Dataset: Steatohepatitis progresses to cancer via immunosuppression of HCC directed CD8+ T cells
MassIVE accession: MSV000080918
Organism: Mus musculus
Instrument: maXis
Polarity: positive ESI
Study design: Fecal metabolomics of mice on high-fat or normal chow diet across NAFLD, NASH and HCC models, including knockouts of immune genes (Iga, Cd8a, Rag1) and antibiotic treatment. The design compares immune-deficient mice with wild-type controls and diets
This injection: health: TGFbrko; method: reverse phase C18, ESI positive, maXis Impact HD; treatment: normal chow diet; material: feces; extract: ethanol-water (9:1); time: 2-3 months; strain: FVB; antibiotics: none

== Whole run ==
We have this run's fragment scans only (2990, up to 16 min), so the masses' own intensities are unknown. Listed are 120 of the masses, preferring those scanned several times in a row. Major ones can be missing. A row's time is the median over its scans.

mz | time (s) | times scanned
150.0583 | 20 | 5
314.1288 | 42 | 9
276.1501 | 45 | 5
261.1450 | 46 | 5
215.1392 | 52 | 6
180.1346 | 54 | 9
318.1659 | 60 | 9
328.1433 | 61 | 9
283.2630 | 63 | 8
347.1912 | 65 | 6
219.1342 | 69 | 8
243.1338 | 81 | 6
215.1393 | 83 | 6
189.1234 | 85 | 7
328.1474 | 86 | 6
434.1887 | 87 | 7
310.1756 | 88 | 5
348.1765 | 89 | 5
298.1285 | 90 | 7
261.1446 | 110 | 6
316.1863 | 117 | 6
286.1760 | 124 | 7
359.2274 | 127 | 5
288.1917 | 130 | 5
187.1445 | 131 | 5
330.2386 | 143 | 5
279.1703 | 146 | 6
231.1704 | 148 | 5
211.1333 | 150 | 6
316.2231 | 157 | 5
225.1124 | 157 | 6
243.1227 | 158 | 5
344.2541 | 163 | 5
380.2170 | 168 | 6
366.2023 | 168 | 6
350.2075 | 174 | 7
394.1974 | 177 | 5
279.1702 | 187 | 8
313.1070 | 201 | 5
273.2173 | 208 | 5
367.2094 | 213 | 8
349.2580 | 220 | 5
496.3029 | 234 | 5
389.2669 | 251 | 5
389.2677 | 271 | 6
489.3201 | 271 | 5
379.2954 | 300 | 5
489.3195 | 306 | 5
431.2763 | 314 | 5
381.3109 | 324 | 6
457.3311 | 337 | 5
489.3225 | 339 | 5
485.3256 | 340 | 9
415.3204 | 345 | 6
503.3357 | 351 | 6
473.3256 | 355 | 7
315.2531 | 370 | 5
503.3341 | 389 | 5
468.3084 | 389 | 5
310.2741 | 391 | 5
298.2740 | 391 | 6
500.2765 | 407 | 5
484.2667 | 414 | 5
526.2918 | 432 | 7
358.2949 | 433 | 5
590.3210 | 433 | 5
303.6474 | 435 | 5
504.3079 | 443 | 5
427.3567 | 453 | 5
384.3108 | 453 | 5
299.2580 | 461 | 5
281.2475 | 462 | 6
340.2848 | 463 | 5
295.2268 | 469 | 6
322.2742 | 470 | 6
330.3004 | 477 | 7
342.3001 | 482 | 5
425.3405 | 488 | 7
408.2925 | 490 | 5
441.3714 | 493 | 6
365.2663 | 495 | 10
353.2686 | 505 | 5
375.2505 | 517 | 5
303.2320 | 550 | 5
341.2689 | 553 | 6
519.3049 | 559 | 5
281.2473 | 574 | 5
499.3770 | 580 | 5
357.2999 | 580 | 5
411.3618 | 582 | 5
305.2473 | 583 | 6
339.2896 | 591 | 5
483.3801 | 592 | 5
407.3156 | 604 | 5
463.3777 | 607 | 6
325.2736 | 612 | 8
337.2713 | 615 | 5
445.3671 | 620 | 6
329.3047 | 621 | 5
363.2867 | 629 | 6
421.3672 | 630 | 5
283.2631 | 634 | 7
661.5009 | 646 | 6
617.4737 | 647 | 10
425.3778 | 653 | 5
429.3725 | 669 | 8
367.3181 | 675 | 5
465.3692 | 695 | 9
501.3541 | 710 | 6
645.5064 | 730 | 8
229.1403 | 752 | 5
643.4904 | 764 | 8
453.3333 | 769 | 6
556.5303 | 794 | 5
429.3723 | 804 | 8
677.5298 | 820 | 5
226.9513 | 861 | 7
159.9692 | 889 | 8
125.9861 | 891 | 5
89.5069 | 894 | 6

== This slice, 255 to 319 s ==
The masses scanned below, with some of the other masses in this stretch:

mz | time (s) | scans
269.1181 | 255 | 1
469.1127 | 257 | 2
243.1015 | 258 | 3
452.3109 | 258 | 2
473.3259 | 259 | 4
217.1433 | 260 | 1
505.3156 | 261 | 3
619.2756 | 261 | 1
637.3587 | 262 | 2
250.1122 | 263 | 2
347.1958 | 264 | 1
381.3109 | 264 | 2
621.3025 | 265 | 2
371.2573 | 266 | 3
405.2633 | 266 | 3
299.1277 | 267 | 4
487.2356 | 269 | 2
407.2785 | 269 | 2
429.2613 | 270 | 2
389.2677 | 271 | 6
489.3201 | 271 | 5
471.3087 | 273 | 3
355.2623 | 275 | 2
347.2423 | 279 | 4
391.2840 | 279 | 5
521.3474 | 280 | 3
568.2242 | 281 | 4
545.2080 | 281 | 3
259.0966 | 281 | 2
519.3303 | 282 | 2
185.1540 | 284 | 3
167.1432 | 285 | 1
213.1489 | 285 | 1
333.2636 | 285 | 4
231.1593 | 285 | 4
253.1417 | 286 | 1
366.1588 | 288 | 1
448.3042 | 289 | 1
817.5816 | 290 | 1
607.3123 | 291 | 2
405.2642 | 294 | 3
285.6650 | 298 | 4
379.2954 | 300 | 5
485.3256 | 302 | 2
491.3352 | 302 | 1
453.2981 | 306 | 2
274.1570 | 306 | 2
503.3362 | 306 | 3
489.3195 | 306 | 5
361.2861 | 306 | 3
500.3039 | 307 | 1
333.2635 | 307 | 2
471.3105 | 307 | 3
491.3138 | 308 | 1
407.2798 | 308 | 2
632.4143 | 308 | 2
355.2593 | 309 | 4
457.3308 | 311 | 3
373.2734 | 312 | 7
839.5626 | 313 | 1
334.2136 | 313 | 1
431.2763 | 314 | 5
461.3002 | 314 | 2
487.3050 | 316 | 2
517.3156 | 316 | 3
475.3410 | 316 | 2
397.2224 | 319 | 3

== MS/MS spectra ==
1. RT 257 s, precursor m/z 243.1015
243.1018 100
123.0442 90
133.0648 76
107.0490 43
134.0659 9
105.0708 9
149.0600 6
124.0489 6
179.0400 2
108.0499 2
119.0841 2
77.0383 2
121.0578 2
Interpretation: [M+H]+ of Equol (C15H14O3); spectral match. Oc1ccc(C2COc3cc(O)ccc3C2)cc1. Belongs to Isoflavonoids.
Peak formulas, by exact mass:
105.0708 C8H9+ (C7H6O3 lost)
107.0490 C7H7O+ hydroxybenzyl
123.0442 C7H7O2+ (C8H8O lost)
133.0648 C9H9O+ (C6H6O2 lost)
149.0600 C9H9O2+ (C6H6O lost)
243.1018 C15H15O3+ (precursor)

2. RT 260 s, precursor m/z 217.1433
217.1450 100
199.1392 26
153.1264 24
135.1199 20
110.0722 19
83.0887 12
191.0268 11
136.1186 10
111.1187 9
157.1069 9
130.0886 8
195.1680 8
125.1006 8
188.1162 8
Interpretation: C11H21O4+; most likely C11H20O4 as [M+H]+. No structure assigned.

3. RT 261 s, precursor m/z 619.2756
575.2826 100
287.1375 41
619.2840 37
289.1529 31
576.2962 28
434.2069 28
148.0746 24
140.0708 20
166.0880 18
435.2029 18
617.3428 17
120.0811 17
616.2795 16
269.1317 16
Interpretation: C33H39N4O8+; most likely C33H38N4O8 as [M+H]+. No structure assigned. Class: Tetrapyrroles and derivatives. This scan alone may not settle the call.
Peak formulas, by exact mass:
120.0811 C8H10N+
140.0708 C7H10NO2+
148.0746 C7H8N4+•
269.1317 C21H17+
287.1375 C13H21NO6+•
434.2069 C25H28N3O4+ (C8H11NO4 lost)
Ranked candidates for C33H38N4O8 [M+H]+:
0.13 C=CC1=C(C)C(Cc2[nH]c(C3c4[nH]c(CC5NC(=O)C(C)=C5CCO)c(C)c4C(=O)C3C(=O)O)c(CCC(=O)O)c2C)NC1=O (in silico)
0.87 not listed

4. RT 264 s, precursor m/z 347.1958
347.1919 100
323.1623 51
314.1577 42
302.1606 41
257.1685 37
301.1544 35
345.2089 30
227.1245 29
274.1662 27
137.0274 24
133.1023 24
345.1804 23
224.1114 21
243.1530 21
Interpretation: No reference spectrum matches. Formula: undetermined. Mass differences fit C2H6O to 301.1544.

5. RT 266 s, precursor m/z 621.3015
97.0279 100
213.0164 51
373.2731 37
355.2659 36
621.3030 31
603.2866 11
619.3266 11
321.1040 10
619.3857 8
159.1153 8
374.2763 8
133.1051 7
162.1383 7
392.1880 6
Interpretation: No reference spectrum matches. Formula: undetermined.

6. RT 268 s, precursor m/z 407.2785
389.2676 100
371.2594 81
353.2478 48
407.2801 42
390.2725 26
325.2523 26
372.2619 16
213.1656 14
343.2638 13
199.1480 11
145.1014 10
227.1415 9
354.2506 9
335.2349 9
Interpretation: C24H38O5, [M+H]+: 3-alpha-7-beta-12-keto or an isomer (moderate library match). CC(CCC(=O)O)C1CCC2C3C(O)CC4CC(O)CCC4(C)C3CC(=O)C12C.
Peak formulas, by exact mass:
145.1014 C11H13+
199.1480 C15H19+
325.2523 C23H33O+
343.2638 C23H35O2+ (CH2O2 + H2O lost)
353.2478 C24H33O2+ (3 H2O lost)
371.2594 C24H35O3+ (2 H2O lost)
389.2676 C24H37O4+ (H2O lost)
407.2801 C24H39O5+ (precursor)

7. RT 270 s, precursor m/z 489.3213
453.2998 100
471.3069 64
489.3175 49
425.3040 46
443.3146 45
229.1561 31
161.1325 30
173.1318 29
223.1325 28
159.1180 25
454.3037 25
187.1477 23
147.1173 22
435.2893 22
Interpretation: The ion is C29H45O6+.
Peak formulas, by exact mass:
147.1173 C11H15+
161.1325 C12H17+
173.1318 C13H17+
187.1477 C14H19+
223.1325 C13H19O3+
425.3040 C28H41O3+ (CH2O2 + H2O lost)
435.2893 C29H39O3+ (3 H2O lost)
443.3146 C28H43O4+ (CH2O2 lost)
453.2998 C29H41O4+ (2 H2O lost)
489.3175 C29H45O6+ (precursor)
Ranked candidates for C29H44O6 [M+H]+:
0.12 CC1(C)CCC2(C(=O)O)CCC3=C(CCC4C3(C)CCC3C4(C)CC(O)C(O)C3(C)C(=O)O)C2C1
0.88 not listed

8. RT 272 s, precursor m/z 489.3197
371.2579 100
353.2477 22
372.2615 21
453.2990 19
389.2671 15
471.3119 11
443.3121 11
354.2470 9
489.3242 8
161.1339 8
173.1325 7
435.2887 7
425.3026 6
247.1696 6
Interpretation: The ion is C29H45O6+.
Peak formulas, by exact mass:
173.1325 C13H17+
247.1696 C16H23O2+
353.2477 C24H33O2+ (C5H12O4 lost)
371.2579 C24H35O3+ (C5H10O3 lost)
389.2671 C24H37O4+ (C5H8O2 lost)
435.2887 C29H39O3+ (3 H2O lost)
453.2990 C29H41O4+ (2 H2O lost)
471.3119 C29H43O5+ (H2O lost)
489.3242 C29H45O6+ (precursor)

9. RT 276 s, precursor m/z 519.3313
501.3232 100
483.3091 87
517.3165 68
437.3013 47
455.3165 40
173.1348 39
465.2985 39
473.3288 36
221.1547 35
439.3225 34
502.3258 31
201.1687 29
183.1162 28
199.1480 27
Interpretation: C30H47O7+; most likely C30H46O7 as [M+H]+. No structure assigned.
Peak formulas, by exact mass:
183.1162 C14H15+
199.1480 C15H19+
221.1547 C14H21O2+
439.3225 C29H43O3+ (CH4O4 lost)
455.3165 C29H43O4+ (CH2O2 + H2O lost)
465.2985 C30H41O4+ (3 H2O lost)
473.3288 C29H45O5+ (CH2O2 lost)
483.3091 C30H43O5+ (2 H2O lost)
501.3232 C30H45O6+ (H2O lost)

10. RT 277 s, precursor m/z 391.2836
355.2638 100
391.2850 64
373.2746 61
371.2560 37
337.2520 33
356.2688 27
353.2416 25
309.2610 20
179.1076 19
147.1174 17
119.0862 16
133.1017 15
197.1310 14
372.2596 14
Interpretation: The ion is C24H39O4+.
Peak formulas, by exact mass:
119.0862 C9H11+
133.1017 C10H13+
147.1174 C11H15+
179.1076 C11H15O2+
337.2520 C24H33O+ (3 H2O lost)
355.2638 C24H35O2+ (2 H2O lost)
373.2746 C24H37O3+ (H2O lost)
391.2850 C24H39O4+ (precursor)

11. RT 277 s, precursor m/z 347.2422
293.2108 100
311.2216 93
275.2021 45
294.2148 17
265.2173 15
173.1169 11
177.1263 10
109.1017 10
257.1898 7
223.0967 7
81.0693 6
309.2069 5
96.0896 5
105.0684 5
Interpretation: C18H35O6+; most likely C18H34O6 as [M+H]+. No structure assigned. Class: Fatty Acyls.
Peak formulas, by exact mass:
81.0693 C6H9+
109.1017 C8H13+
173.1169 C9H17O3+ (C9H18O3 lost)
257.1898 C18H25O+
265.2173 C17H29O2+
275.2021 C18H27O2+
293.2108 C18H29O3+ (3 H2O lost)
311.2216 C18H31O4+ (2 H2O lost)
Ranked candidates for C18H34O6 [M+H]+:
0.46 Phloionic acid, O=C(O)CCCCCCCC(O)C(O)CCCCCCCC(=O)O
0.03 13-(2,3-dihydroxycyclopentyl)-6,7-dihydroxytridecanoic acid, O=C(O)CCCCC(O)C(O)CCCCCCC1CCC(O)C1O
0.51 not listed

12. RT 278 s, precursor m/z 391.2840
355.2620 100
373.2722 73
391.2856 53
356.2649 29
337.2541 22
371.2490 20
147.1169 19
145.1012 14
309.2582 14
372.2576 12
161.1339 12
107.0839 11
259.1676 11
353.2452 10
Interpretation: The ion is C24H39O4+.
Peak formulas, by exact mass:
145.1012 C11H13+
147.1169 C11H15+
309.2582 C23H33+
337.2541 C24H33O+ (3 H2O lost)
355.2620 C24H35O2+ (2 H2O lost)
373.2722 C24H37O3+ (H2O lost)
391.2856 C24H39O4+ (precursor)

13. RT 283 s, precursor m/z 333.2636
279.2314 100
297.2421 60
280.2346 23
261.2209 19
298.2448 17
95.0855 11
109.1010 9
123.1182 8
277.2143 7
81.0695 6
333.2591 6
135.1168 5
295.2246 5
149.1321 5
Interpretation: The ion is C18H37O5+. Class: Fatty Acyls.
Peak formulas, by exact mass:
81.0695 C6H9+
95.0855 C7H11+
109.1010 C8H13+
135.1168 C10H15+
149.1321 C11H17+
261.2209 C18H29O+
279.2314 C18H31O2+ (3 H2O lost)
297.2421 C18H33O3+ (2 H2O lost)

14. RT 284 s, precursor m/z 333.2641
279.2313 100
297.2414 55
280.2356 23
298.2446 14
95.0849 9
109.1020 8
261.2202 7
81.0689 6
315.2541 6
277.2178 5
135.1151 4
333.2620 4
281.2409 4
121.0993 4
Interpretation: C18H37O5+; most likely C18H36O5 as [M+H]+. No structure assigned. Class: Fatty Acyls.
Peak formulas, by exact mass:
81.0689 C6H9+
95.0849 C7H11+
109.1020 C8H13+
261.2202 C18H29O+
279.2313 C18H31O2+ (3 H2O lost)
297.2414 C18H33O3+ (2 H2O lost)
315.2541 C18H35O4+ (H2O lost)
333.2620 C18H37O5+ (precursor)

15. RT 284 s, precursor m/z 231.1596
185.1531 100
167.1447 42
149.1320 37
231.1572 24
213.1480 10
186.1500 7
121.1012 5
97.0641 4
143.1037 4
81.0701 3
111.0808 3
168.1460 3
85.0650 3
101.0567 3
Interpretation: C12H23O4+; most likely C12H22O4 as [M+H]+. No structure assigned.
Peak formulas, by exact mass:
121.1012 C9H13+
149.1320 C11H17+
185.1531 C11H21O2+ (CH2O2 lost)
213.1480 C12H21O3+ (H2O lost)
231.1572 C12H23O4+ (precursor)

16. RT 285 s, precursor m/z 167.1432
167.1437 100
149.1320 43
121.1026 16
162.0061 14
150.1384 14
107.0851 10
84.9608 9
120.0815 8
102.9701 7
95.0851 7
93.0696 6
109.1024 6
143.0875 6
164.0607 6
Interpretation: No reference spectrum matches. Formula: undetermined. Mass differences fit H2O to 149.1320, C2H6O to 121.1026. By mass alone: 149.1320 C11H17+, 107.0851 C8H11+, 95.0851 C7H11+, 93.0696 C7H9+.

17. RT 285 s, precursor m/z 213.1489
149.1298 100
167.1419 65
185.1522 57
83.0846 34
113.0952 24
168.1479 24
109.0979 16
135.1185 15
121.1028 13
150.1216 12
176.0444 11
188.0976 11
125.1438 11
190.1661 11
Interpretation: Elutes with scan 15, and the two masses fit one molecule, C12H22O4, as [M+H]+ there and [M+H-H2O]+ here. That would make the ion C12H21O3+.

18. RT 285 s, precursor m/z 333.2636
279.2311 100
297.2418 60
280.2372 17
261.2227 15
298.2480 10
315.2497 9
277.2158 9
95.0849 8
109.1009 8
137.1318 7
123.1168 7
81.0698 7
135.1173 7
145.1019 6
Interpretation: The ion is C18H37O5+. Class: Fatty Acyls.
Peak formulas, by exact mass:
81.0698 C6H9+
95.0849 C7H11+
109.1009 C8H13+
123.1168 C9H15+
135.1173 C10H15+
137.1318 C10H17+
145.1019 C11H13+
261.2227 C18H29O+
279.2311 C18H31O2+ (3 H2O lost)
297.2418 C18H33O3+ (2 H2O lost)

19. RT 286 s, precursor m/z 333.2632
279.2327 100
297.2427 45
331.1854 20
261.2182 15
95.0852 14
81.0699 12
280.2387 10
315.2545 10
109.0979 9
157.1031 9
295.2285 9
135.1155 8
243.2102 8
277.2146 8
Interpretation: C18H37O5+; most likely C18H36O5 as [M+H]+. No structure assigned.
Peak formulas, by exact mass:
81.0699 C6H9+
95.0852 C7H11+
243.2102 C18H27+
279.2327 C18H31O2+ (3 H2O lost)
297.2427 C18H33O3+ (2 H2O lost)
315.2545 C18H35O4+ (H2O lost)

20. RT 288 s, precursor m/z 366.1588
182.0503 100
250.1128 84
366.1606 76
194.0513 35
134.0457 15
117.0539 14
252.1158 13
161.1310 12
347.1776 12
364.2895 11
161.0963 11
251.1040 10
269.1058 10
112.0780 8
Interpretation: Ion formula probably C16H24N5O3S+.
Peak formulas, by exact mass:
117.0539 C5H9O3+
134.0457 C5H4N5+
161.0963 C11H13O+
182.0503 C6H8N5S+ (C10H16O3 lost)
194.0513 C9H10N2OS+•
250.1128 C11H16N5S+ (C5H8O3 lost)
252.1158 C12H18N3OS+ (C4H6N2O2 lost)
269.1058 C11H17N4O2S+ (C5H7NO lost)
366.1606 C16H24N5O3S+ (precursor)
Ranked candidates for C16H23N5O3S [M+H]+:
0.11 CSc1nc(NCC=C(C)C)c2ncn(C3OC(CO)CC3O)c2n1 (in silico)
0.03 CSc1nc(NCC=C(C)C)c2ncn(C3OC(C)C(O)C3O)c2n1 (in silico)
0.86 not listed

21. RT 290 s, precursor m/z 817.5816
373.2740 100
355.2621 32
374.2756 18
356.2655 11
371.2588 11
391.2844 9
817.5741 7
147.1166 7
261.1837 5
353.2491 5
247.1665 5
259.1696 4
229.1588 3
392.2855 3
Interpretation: The ion is C48H81O10+. Class: Steroids and steroid derivatives.
Peak formulas, by exact mass:
147.1166 C11H15+
261.1837 C17H25O2+
353.2491 C24H33O2+
355.2621 C24H35O2+
371.2588 C24H35O3+
373.2740 C24H37O3+
391.2844 C24H39O4+
817.5741 C48H81O10+ (precursor)

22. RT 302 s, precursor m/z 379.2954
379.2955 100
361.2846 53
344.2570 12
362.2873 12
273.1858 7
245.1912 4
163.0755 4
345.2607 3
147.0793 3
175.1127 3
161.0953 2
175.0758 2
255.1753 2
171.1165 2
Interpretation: C22H39N2O3+; most likely C22H38N2O3 as [M+H]+. No structure assigned.
Peak formulas, by exact mass:
161.0953 C11H13O+
163.0755 C10H11O2+
175.1127 C12H15O+
245.1912 C17H25O+ (C5H14N2O2 lost)
344.2570 C22H34NO2+ (H2O + NH3 lost)
361.2846 C22H37N2O2+ (H2O lost)
379.2955 C22H39N2O3+ (precursor)

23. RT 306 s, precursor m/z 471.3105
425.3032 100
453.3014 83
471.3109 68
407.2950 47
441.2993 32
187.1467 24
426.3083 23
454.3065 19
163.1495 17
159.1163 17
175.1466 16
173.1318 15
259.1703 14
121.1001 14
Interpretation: The ion is C29H43O5+.
Peak formulas, by exact mass:
159.1163 C12H15+
173.1318 C13H17+
259.1703 C17H23O2+
407.2950 C28H39O2+ (CH2O2 + H2O lost)
425.3032 C28H41O3+ (CH2O2 lost)
441.2993 C28H41O4+ (CH2O lost)
453.3014 C29H41O4+ (H2O lost)
471.3109 C29H43O5+ (precursor)

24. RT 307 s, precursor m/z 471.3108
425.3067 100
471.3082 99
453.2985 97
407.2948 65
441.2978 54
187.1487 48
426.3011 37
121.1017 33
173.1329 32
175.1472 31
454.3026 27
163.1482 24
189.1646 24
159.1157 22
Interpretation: The ion is C29H43O5+.
Peak formulas, by exact mass:
121.1017 C9H13+
163.1482 C12H19+
173.1329 C13H17+
187.1487 C14H19+
189.1646 C14H21+
407.2948 C28H39O2+ (CH2O2 + H2O lost)
425.3067 C28H41O3+ (CH2O2 lost)
441.2978 C28H41O4+ (CH2O lost)
453.2985 C29H41O4+ (H2O lost)
471.3082 C29H43O5+ (precursor)

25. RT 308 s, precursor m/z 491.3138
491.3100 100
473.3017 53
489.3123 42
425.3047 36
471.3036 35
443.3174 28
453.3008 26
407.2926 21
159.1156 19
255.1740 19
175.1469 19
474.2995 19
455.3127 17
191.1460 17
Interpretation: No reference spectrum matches. Formula: undetermined.

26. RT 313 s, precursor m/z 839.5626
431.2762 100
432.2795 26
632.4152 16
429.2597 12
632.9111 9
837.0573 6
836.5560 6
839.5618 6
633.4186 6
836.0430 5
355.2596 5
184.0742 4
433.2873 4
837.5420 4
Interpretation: The ion is C48H80NaO10+. Class: Steroids and steroid derivatives.
Peak formulas, by exact mass:
355.2596 C22H36NaO2+
431.2762 C24H40NaO5+
839.5618 C48H80NaO10+ (precursor)

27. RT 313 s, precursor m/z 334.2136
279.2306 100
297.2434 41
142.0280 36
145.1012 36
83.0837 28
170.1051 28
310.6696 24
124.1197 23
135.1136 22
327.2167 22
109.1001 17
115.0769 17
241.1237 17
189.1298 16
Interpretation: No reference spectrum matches. Formula: undetermined. By mass alone: 145.1012 C11H13+.

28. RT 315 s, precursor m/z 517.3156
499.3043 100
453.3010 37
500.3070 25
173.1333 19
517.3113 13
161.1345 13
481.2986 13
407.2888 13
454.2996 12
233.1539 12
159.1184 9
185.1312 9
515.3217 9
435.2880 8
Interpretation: C30H45O7+; most likely C30H44O7 as [M+H]+. No structure assigned.
Peak formulas, by exact mass:
173.1333 C13H17+
233.1539 C15H21O2+
435.2880 C29H39O3+
453.3010 C29H41O4+ (CH2O2 + H2O lost)
499.3043 C30H43O6+ (H2O lost)
517.3113 C30H45O7+ (precursor)

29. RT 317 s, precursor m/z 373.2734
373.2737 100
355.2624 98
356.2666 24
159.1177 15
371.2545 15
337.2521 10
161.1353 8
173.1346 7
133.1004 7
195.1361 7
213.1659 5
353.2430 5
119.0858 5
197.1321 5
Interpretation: The ion is C24H37O3+.
Peak formulas, by exact mass:
119.0858 C9H11+
133.1004 C10H13+
159.1177 C12H15+
197.1321 C15H17+ (C9H20O3 lost)
337.2521 C24H33O+ (2 H2O lost)
355.2624 C24H35O2+ (H2O lost)
373.2737 C24H37O3+ (precursor)

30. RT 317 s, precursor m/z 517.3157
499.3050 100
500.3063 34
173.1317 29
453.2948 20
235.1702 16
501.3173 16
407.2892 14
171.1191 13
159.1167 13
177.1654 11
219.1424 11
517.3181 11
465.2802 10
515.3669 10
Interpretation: The ion is C30H45O7+.
Peak formulas, by exact mass:
159.1167 C12H15+
173.1317 C13H17+
235.1702 C15H23O2+
499.3050 C30H43O6+ (H2O lost)
517.3181 C30H45O7+ (precursor)

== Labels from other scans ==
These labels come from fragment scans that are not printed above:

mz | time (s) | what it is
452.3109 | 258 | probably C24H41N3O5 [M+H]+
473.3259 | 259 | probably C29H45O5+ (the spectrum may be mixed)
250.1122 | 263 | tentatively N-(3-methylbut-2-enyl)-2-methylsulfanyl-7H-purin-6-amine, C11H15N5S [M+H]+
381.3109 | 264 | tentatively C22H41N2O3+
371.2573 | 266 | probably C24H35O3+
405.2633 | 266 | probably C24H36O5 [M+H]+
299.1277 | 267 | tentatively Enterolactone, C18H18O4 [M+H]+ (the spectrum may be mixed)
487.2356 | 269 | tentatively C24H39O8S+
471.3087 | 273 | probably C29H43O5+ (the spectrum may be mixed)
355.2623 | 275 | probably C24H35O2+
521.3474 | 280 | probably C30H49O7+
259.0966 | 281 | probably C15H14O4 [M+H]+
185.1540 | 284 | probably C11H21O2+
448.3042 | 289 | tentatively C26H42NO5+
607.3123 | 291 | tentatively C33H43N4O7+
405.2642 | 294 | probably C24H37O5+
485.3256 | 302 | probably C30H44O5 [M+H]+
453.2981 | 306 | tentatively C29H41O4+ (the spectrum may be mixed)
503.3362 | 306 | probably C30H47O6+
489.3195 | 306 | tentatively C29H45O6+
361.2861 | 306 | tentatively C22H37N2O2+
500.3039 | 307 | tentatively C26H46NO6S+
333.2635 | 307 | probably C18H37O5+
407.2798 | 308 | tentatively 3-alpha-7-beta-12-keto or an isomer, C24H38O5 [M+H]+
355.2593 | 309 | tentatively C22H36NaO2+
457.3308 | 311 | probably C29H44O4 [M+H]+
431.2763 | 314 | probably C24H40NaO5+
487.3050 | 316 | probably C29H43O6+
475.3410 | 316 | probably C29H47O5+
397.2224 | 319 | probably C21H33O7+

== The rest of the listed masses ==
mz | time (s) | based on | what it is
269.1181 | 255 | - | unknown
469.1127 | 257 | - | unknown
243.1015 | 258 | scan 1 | putatively Equol, C15H14O3 [M+H]+
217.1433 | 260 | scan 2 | probably C11H20O4 [M+H]+
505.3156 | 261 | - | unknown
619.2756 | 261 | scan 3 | probably C33H38N4O8 [M+H]+
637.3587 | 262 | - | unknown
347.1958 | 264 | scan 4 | unknown
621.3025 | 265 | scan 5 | unknown
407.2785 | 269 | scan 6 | tentatively 3-alpha-7-beta-12-keto or an isomer, C24H38O5 [M+H]+
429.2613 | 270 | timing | probably [M+Na]+ of the molecule that gives 407.2785 (tentatively 3-alpha-7-beta-12-keto or an isomer)
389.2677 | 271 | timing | probably [M+H-H2O]+ of the molecule that gives 407.2785 (tentatively 3-alpha-7-beta-12-keto or an isomer)
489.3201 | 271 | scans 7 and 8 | C29H45O6+
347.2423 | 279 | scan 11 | probably C18H34O6 [M+H]+
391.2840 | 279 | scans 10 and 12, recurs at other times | C24H39O4+ (perhaps background, or a peak's tail)
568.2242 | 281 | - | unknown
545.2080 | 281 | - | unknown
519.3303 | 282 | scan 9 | probably C30H46O7 [M+H]+
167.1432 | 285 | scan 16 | unknown
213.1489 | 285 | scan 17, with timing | probably [M+H-H2O]+ of the molecule that gives 231.1593 (C12H22O4)
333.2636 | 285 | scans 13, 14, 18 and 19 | probably C18H36O5 [M+H]+
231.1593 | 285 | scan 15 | probably C12H22O4 [M+H]+
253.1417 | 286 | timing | probably [M+Na]+ of the molecule that gives 231.1593 (C12H22O4)
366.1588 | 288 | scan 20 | tentatively C16H24N5O3S+
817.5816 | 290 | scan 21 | C48H81O10+
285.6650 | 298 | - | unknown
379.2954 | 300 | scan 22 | probably C22H38N2O3 [M+H]+
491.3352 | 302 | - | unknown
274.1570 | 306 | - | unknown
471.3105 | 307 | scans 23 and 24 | C29H43O5+
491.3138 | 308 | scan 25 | unknown
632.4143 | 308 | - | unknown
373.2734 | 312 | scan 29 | C24H37O3+
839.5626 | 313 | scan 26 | C48H80NaO10+
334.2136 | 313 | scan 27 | unknown
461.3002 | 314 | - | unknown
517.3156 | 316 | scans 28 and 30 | probably C30H44O7 [M+H]+

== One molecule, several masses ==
- At 269 s, 3 masses probably come from one molecule, tentatively 3-alpha-7-beta-12-keto or an isomer (C24H38O5): 407.2785 [M+H]+, 429.2613 [M+Na]+ and 389.2677 [M+H-H2O]+.
- At 285 s, 3 masses probably come from one molecule, C12H22O4: 231.1593 [M+H]+, 253.1417 [M+Na]+ and 213.1489 [M+H-H2O]+.